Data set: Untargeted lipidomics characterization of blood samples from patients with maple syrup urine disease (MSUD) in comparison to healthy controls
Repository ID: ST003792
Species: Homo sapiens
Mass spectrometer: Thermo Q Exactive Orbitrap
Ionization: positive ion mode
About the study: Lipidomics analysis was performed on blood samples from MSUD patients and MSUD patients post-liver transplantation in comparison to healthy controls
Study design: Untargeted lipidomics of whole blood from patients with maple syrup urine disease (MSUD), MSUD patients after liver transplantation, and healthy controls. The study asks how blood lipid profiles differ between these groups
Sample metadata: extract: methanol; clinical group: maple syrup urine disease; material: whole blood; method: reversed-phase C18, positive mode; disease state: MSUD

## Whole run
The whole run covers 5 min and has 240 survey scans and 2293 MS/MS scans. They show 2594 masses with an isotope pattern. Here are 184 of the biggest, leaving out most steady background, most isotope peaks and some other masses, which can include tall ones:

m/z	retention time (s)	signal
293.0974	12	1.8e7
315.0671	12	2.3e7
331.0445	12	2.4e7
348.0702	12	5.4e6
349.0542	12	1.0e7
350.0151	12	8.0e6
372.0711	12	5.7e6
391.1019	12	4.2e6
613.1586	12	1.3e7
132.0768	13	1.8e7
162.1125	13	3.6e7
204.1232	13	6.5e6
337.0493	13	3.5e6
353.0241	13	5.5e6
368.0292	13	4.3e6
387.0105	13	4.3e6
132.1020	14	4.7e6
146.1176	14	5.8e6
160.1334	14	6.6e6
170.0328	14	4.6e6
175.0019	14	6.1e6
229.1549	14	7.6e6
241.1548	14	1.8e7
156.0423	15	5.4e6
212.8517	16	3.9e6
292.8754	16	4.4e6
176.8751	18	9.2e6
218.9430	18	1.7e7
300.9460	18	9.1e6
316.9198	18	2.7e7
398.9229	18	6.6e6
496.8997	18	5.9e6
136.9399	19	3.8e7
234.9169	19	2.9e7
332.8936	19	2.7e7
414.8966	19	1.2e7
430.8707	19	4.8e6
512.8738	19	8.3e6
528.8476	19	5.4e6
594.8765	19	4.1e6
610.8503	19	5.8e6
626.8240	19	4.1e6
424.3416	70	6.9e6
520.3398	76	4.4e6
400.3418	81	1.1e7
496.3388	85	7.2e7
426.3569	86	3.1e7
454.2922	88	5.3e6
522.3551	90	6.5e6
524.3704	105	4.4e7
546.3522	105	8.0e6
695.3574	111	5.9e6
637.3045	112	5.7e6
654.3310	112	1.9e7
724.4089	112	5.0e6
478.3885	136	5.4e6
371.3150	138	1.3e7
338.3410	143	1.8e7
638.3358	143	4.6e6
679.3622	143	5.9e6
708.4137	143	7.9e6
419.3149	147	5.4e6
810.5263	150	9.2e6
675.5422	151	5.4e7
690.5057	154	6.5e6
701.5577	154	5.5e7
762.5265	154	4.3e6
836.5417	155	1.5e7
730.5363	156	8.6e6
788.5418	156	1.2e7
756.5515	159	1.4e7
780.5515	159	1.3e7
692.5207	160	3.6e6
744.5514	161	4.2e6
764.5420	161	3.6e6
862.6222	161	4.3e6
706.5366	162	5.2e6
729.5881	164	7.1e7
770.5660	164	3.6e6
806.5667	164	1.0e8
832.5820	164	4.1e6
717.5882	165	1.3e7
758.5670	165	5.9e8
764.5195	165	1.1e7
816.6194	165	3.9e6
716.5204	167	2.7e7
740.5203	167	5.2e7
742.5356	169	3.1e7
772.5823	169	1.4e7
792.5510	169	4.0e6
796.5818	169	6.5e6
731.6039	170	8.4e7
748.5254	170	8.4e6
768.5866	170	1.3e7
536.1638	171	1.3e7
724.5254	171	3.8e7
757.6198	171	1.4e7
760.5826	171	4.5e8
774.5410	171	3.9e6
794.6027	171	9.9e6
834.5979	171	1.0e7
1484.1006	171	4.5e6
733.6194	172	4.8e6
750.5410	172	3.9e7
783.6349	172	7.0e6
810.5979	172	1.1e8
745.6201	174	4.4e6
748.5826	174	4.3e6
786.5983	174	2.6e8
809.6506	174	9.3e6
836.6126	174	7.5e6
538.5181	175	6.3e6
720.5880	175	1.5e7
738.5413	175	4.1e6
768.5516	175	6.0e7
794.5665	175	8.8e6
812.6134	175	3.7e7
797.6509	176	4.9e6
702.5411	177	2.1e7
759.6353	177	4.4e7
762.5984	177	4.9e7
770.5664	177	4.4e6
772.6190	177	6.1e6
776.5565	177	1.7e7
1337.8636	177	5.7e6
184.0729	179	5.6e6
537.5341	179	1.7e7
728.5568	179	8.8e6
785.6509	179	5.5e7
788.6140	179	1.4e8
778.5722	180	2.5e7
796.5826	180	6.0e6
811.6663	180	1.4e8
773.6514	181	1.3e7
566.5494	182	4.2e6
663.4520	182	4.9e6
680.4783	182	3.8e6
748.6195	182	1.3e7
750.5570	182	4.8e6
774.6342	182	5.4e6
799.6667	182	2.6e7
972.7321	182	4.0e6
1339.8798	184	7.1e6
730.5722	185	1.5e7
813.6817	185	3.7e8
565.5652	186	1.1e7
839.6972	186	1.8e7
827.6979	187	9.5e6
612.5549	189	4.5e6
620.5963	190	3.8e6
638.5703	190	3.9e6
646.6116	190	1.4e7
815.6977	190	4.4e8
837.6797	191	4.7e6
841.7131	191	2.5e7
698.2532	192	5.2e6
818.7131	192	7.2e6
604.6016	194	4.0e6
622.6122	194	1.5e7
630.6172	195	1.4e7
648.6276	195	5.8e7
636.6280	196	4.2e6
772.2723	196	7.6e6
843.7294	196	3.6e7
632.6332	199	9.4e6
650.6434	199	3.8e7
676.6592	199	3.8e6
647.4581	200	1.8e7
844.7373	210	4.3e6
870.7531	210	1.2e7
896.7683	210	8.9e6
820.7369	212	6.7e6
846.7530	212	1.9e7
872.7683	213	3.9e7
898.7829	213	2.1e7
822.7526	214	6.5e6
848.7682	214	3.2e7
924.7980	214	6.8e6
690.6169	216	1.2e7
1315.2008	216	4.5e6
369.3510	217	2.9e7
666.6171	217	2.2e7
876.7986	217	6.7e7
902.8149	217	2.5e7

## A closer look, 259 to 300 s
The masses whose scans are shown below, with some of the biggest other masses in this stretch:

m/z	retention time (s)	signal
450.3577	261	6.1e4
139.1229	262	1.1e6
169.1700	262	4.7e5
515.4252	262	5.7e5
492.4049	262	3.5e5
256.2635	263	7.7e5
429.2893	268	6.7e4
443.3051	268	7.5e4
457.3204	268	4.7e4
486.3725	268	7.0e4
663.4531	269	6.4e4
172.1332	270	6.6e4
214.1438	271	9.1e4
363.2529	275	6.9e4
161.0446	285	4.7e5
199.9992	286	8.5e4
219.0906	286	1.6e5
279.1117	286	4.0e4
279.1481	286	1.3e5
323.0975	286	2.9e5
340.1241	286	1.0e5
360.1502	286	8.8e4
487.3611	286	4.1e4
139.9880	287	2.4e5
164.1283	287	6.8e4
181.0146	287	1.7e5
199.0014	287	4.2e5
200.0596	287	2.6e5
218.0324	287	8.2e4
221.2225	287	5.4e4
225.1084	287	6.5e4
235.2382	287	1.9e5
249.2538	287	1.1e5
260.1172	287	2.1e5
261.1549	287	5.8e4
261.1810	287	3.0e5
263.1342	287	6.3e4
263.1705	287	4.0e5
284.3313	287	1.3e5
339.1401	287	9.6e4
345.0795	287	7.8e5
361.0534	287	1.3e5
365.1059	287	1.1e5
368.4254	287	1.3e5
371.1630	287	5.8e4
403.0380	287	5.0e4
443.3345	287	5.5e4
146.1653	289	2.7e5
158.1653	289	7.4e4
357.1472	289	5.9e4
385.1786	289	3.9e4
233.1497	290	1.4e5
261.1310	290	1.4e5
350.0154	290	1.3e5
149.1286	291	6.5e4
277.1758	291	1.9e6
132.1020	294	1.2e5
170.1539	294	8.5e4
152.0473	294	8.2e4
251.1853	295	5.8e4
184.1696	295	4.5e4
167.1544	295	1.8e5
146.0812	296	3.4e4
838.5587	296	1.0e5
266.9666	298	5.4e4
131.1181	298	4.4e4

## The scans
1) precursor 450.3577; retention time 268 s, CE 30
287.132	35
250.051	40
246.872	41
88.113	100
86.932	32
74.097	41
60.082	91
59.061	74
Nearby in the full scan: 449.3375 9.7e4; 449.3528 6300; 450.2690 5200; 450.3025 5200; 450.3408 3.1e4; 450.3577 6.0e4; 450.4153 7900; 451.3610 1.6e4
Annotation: Ion formula C27H48NO4+; adduct and structure open. Another ion of the same compound would help confirm this.

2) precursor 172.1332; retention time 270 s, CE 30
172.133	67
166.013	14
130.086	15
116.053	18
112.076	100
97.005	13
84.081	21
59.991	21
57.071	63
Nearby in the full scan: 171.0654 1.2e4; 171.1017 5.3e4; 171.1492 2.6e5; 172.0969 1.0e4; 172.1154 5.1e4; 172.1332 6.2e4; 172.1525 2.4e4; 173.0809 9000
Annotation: Likely formula C9H17NO2 ([M+H]+, ion C9H18NO2+). The spectrum may be mixed.
Peaks:
- 57.071: C4H9+
- 84.081: C5H10N+ loss of C4H8O2
- 112.076: C6H10NO+ loss of C3H8O
- 172.133: C9H18NO2+ (precursor)

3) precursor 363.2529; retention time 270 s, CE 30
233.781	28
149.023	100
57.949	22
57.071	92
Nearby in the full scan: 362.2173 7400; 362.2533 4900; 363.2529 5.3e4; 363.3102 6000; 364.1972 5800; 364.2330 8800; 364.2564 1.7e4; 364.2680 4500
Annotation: Likely formula C22H34O4 ([M+H]+, ion C22H35O4+). Class: Benzene and substituted derivatives.
Peaks:
- 57.071: C4H9+
- 149.023: C8H5O3+
Possible structures for C22H34O4 [M+H]+ (probability):
- Diisoheptyl phthalate, CC(C)CCCCOC(=O)c1ccccc1C(=O)OCCCCC(C)C 0.22
- Diheptyl phthalate, CCCCCCCOC(=O)c1ccccc1C(=O)OCCCCCCC 0.15
- something else 0.63

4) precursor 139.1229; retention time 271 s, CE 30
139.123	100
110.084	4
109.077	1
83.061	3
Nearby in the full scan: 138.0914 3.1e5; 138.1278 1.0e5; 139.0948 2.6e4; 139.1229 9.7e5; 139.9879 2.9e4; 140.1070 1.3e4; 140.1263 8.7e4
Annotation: Likely formula C8H14N2 ([M+H]+, ion C8H15N2+).
Peaks:
- 83.061: C4H7N2+ loss of C4H8
- 109.077: C6H9N2+ loss of C2H6
- 139.123: C8H15N2+ (precursor)

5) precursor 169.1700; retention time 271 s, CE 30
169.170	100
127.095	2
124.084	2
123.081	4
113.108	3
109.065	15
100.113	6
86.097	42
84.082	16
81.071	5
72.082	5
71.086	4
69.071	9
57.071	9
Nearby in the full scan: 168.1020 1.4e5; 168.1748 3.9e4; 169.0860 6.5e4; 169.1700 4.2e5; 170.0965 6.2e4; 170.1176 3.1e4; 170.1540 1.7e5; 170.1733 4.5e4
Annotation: Likely formula C10H20N2 ([M+H]+, ion C10H21N2+).
Peaks:
- 57.071: C4H9+
- 69.071: C5H9+
- 71.086: C5H11+ loss of C5H10N2
- 72.082: C4H10N+ loss of C6H11N
- 81.071: C6H9+ loss of C4H12N2
- 84.082: C5H10N+ loss of C5H11N
- 86.097: C5H12N+ loss of C5H9N
- 100.113: C6H14N+ loss of C4H7N
- 113.108: C6H13N2+ loss of C4H8
- 169.170: C10H21N2+ (precursor)

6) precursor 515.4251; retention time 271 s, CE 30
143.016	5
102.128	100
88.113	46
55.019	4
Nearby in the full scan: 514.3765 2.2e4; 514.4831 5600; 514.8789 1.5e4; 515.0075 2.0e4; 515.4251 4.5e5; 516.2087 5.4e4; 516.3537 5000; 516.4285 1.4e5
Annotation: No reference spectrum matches. No formula scored well.

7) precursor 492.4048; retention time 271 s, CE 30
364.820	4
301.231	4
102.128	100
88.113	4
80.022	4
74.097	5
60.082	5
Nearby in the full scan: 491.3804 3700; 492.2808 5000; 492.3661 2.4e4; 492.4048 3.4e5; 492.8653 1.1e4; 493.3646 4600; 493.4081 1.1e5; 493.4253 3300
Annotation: Tentative composition C30H54NO4+.
Peaks:
- 60.082: C3H10N+
- 74.097: C4H12N+
- 88.113: C5H14N+
- 102.128: C6H16N+

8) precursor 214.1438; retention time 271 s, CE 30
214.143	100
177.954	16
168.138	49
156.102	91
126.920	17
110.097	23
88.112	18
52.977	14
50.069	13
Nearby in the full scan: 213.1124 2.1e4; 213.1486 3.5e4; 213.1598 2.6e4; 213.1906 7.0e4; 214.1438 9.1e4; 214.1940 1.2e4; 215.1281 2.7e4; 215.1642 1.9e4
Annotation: Likely formula C11H19NO3 ([M+H]+, ion C11H20NO3+). Class: Carboxylic acids and derivatives. A better scan would help confirm this.
Peaks:
- 88.112: C5H14N+
- 110.097: C7H12N+
- 156.102: C8H14NO2+ loss of C3H6O
- 214.143: C11H20NO3+ (precursor)
Possible structures for C11H19NO3 [M+H]+ (probability):
- CC(=O)CC(C)NC1(C(=O)O)CCCC1 (in silico) 0.18
- something else 0.82

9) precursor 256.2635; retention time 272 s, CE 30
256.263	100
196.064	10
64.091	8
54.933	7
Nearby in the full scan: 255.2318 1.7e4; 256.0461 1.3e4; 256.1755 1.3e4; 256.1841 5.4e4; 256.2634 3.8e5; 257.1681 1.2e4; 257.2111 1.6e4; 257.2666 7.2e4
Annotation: Tentative composition C16H34NO+.

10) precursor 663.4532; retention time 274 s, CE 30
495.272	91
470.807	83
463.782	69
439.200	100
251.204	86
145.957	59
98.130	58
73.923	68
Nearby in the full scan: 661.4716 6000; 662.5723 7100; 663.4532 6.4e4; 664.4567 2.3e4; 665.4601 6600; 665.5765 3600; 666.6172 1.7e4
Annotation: Tentative composition C42H64O4P+. Some main peaks are unassigned, so the spectrum may be mixed.

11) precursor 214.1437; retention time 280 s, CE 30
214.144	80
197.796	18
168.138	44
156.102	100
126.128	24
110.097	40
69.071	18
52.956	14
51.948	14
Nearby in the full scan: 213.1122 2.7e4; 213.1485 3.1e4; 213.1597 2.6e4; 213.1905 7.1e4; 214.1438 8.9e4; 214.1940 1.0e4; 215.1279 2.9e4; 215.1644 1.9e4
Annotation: Likely formula C11H19NO3 ([M+H]+, ion C11H20NO3+). Class: Carboxylic acids and derivatives.
Peaks:
- 69.071: C5H9+
- 110.097: C7H12N+
- 126.128: C8H16N+ loss of C3H4O3
- 156.102: C8H14NO2+ loss of C3H6O
- 168.138: C10H18NO+ loss of CH2O2
- 214.144: C11H20NO3+ (precursor)
Possible structures for C11H19NO3 [M+H]+ (probability):
- CC(=O)CC(C)NC1(C(=O)O)CCCC1 (in silico) 0.17
- 4-ethyl-6,6-dimethyl-3-(2-oxopropyl)morpholin-2-one, CCN1CC(C)(C)OC(=O)C1CC(C)=O 0.03
- 4-methyl-2-(4-oxopentan-2-ylideneamino)pentanoic acid, CC(=O)CC(C)=NC(CC(C)C)C(=O)O 0.03
- something else 0.77

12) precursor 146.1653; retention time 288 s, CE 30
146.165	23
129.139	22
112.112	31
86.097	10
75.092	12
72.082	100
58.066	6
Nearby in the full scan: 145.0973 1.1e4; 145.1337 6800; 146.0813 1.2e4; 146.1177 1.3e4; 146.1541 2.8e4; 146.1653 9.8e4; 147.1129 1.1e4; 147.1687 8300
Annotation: Neutral formula C7H19N3 ([M+H]+); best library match spermidine, SMILES C(N)CCCNCCCN. Class: Organic nitrogen compounds / Organonitrogen compounds.
Peaks:
- 58.066: C3H8N+ loss of C4H12N2
- 72.082: C4H10N+ loss of C3H10N2
- 75.092: C3H11N2+ loss of C4H9N
- 129.139: C7H17N2+ loss of NH3
- 146.165: C7H20N3+ (precursor)

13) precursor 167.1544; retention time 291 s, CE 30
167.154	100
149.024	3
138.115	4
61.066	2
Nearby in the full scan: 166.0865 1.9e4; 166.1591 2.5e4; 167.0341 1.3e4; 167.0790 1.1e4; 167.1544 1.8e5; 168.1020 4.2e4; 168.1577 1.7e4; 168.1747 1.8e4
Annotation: Tentative composition C10H19N2+.

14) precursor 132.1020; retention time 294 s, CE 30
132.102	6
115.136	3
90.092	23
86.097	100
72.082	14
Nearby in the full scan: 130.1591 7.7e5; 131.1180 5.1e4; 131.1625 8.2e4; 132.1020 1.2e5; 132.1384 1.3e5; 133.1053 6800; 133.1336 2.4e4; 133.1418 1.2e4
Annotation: Likely formula C6H13NO2 ([M+H]+, ion C6H14NO2+). Class: Carboxylic acids and derivatives.
Peaks:
- 72.082: C4H10N+ loss of C2H4O2
- 86.097: C5H12N+ loss of CH2O2
- 90.092: C4H12NO+ loss of C2H2O
- 132.102: C6H14NO2+ (precursor)
Possible structures for C6H13NO2 [M+H]+ (probability):
- Leucine, CC(C)CC(N)C(=O)O 0.17
- Isoleucine, CCC(C)C(N)C(=O)O 0.15
- something else 0.68

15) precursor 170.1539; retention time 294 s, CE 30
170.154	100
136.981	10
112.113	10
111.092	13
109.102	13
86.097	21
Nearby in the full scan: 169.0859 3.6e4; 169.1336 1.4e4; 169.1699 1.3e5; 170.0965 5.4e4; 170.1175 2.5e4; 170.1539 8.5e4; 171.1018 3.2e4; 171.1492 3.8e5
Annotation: Ion formula C10H20NO+; adduct and structure open.
Peaks:
- 86.097: C5H12N+ loss of C5H8O
- 109.102: C8H13+ loss of C2H7NO
- 112.113: C7H14N+ loss of C3H6O
- 170.154: C10H20NO+ (precursor)

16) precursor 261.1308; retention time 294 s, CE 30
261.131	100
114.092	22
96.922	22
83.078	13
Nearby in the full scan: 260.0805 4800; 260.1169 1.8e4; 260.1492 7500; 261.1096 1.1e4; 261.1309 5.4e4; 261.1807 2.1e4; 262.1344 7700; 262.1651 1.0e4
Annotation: Ion formula C10H22NaO6+; adduct and structure open. Another ion of the same compound would help confirm this.

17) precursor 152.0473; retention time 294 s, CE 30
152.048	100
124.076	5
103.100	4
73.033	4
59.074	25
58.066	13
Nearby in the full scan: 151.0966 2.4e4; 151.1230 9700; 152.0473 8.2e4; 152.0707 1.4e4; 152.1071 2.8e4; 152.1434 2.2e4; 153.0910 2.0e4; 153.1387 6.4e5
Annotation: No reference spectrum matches. No formula scored well.

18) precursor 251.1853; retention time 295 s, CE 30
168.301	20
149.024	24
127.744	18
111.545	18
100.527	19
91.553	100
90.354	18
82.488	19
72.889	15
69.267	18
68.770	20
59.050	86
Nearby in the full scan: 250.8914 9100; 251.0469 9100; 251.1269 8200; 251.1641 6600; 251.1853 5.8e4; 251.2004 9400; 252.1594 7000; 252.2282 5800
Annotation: Tentative composition C12H27O5+. A better scan would help confirm this. Some main peaks are unassigned, so the spectrum may be mixed. The spectrum may be mixed.

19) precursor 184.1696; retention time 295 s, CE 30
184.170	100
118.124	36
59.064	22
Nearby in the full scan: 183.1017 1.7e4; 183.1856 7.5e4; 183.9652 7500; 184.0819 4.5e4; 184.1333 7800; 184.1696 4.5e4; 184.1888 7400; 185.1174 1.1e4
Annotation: Tentative composition C11H22NO+. A better scan would help confirm this. The spectrum may be mixed.
Peaks:
- 118.124: C6H16NO+ loss of C5H6
- 184.170: C11H22NO+ (precursor)
Possible structures for C11H21NO [M+H]+ (probability):
- 1-piperidin-1-ylhexan-1-one, CCCCCC(=O)N1CCCCC1 0.17
- something else 0.83

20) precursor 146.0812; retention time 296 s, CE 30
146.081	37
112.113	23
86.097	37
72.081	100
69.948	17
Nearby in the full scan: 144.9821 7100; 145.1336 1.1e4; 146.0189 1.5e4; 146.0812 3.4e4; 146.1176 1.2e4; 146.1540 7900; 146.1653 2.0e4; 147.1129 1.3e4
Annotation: Tentative composition C6H12NO3+. Class: Carboxylic acids and derivatives. The spectrum may be mixed.
Peaks:
- 72.081: C4H10N+ loss of C2H2O3
- 146.081: C6H12NO3+ (precursor)

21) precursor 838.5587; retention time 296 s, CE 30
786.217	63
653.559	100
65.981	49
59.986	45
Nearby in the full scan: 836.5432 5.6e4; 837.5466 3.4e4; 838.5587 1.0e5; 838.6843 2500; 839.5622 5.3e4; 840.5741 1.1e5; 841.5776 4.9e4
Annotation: Likely formula C46H80NO10P ([M+H]+, ion C46H81NO10P+). Some main peaks are unassigned, so the spectrum may be mixed.

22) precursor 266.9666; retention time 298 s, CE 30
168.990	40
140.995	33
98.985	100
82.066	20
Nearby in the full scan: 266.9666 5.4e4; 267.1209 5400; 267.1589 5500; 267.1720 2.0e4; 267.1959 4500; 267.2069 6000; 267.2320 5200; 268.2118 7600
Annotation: Likely 2,3-Bisphosphoglyceric acid, O=C(O)C(COP(=O)(O)O)OP(=O)(O)O or a close isomer (C3H8O10P2, [M+H]+). The spectrum may be mixed.
Peaks:
- 98.985: H4O4P+
- 140.995: C2H6O5P+
- 168.990: C3H6O6P+ loss of H3PO4
Possible structures for C3H8O10P2 [M+H]+ (probability):
- 2,3-Bisphosphoglyceric acid, O=C(O)C(COP(=O)(O)O)OP(=O)(O)O 0.28
- 1,3-Bisphosphoglyceric acid, O=C(OP(=O)(O)O)C(O)COP(=O)(O)O 0.21
- something else 0.51

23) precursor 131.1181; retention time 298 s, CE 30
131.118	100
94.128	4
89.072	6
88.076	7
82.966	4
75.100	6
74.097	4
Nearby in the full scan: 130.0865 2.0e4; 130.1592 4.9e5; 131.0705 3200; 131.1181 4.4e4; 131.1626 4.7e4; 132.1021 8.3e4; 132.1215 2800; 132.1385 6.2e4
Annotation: Tentative composition C6H15N2O+. The spectrum may be mixed.
Peaks:
- 74.097: C4H12N+ loss of C2H3NO
- 88.076: C4H10NO+ loss of C2H5N
- 89.072: C3H9N2O+ loss of C3H6
- 131.118: C6H15N2O+ (precursor)

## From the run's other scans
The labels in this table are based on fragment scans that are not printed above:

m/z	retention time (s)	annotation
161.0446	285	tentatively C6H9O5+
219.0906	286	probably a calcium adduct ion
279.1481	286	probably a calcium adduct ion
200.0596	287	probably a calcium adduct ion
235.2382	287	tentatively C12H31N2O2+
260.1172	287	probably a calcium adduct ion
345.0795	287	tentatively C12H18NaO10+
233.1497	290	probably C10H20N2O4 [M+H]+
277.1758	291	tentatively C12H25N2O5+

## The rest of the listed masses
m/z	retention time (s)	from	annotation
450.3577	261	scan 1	probably C27H48NO4+
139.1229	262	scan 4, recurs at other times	probably C8H14N2 [M+H]+ (perhaps background, or a peak's tail)
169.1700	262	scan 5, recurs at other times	probably C10H20N2 [M+H]+ (perhaps background, or a peak's tail)
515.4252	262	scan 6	unassigned
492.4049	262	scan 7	tentatively C30H54NO4+
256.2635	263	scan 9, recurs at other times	tentatively C16H34NO+ (perhaps background, or a peak's tail)
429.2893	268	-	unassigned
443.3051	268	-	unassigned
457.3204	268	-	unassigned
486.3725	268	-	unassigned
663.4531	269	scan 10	tentatively C42H64O4P+ (the spectrum may be mixed)
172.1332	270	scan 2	probably C9H17NO2 [M+H]+ (the spectrum may be mixed)
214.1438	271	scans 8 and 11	probably C11H19NO3 [M+H]+
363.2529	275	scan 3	probably C22H34O4 [M+H]+
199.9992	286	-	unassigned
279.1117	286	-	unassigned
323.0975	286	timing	probably [M+H]+ of the molecule that gives 345.0795 (tentatively C12H18O10)
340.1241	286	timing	probably [M+NH4]+ of the molecule that gives 345.0795 (tentatively C12H18O10)
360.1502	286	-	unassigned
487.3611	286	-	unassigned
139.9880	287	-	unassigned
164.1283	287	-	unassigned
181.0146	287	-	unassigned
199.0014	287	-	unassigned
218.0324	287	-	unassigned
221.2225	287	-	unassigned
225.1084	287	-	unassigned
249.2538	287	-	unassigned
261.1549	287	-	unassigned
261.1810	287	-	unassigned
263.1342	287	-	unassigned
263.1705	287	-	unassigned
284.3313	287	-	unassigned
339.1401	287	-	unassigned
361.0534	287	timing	probably [M+K]+ of the molecule that gives 345.0795 (tentatively C12H18O10)
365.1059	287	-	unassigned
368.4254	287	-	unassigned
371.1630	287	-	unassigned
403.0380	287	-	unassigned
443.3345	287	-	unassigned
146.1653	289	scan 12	putatively spermidine, C7H19N3 [M+H]+
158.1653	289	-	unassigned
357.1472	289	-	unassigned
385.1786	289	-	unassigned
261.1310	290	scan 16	probably C10H22NaO6+
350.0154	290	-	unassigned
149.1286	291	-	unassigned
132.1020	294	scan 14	probably C6H13NO2 [M+H]+
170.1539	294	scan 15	C10H20NO+
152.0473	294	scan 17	unassigned
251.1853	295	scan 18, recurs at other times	tentatively C12H27O5+ (the spectrum may be mixed) (perhaps background, or a peak's tail)
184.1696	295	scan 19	tentatively C11H22NO+ (the spectrum may be mixed)
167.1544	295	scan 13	tentatively C10H19N2+
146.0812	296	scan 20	tentatively C6H12NO3+ (the spectrum may be mixed)
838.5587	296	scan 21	probably C46H80NO10P [M+H]+ (the spectrum may be mixed)
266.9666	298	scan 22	likely 2,3-Bisphosphoglyceric acid or an isomer, C3H8O10P2 [M+H]+ (the spectrum may be mixed)
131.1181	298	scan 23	tentatively C6H15N2O+ (the spectrum may be mixed)

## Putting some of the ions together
- At 287 s, 4 masses probably come from one molecule, C12H18O10: 345.0795 [M+Na]+, 323.0975 [M+H]+, 340.1241 [M+NH4]+ and 361.0534 [M+K]+.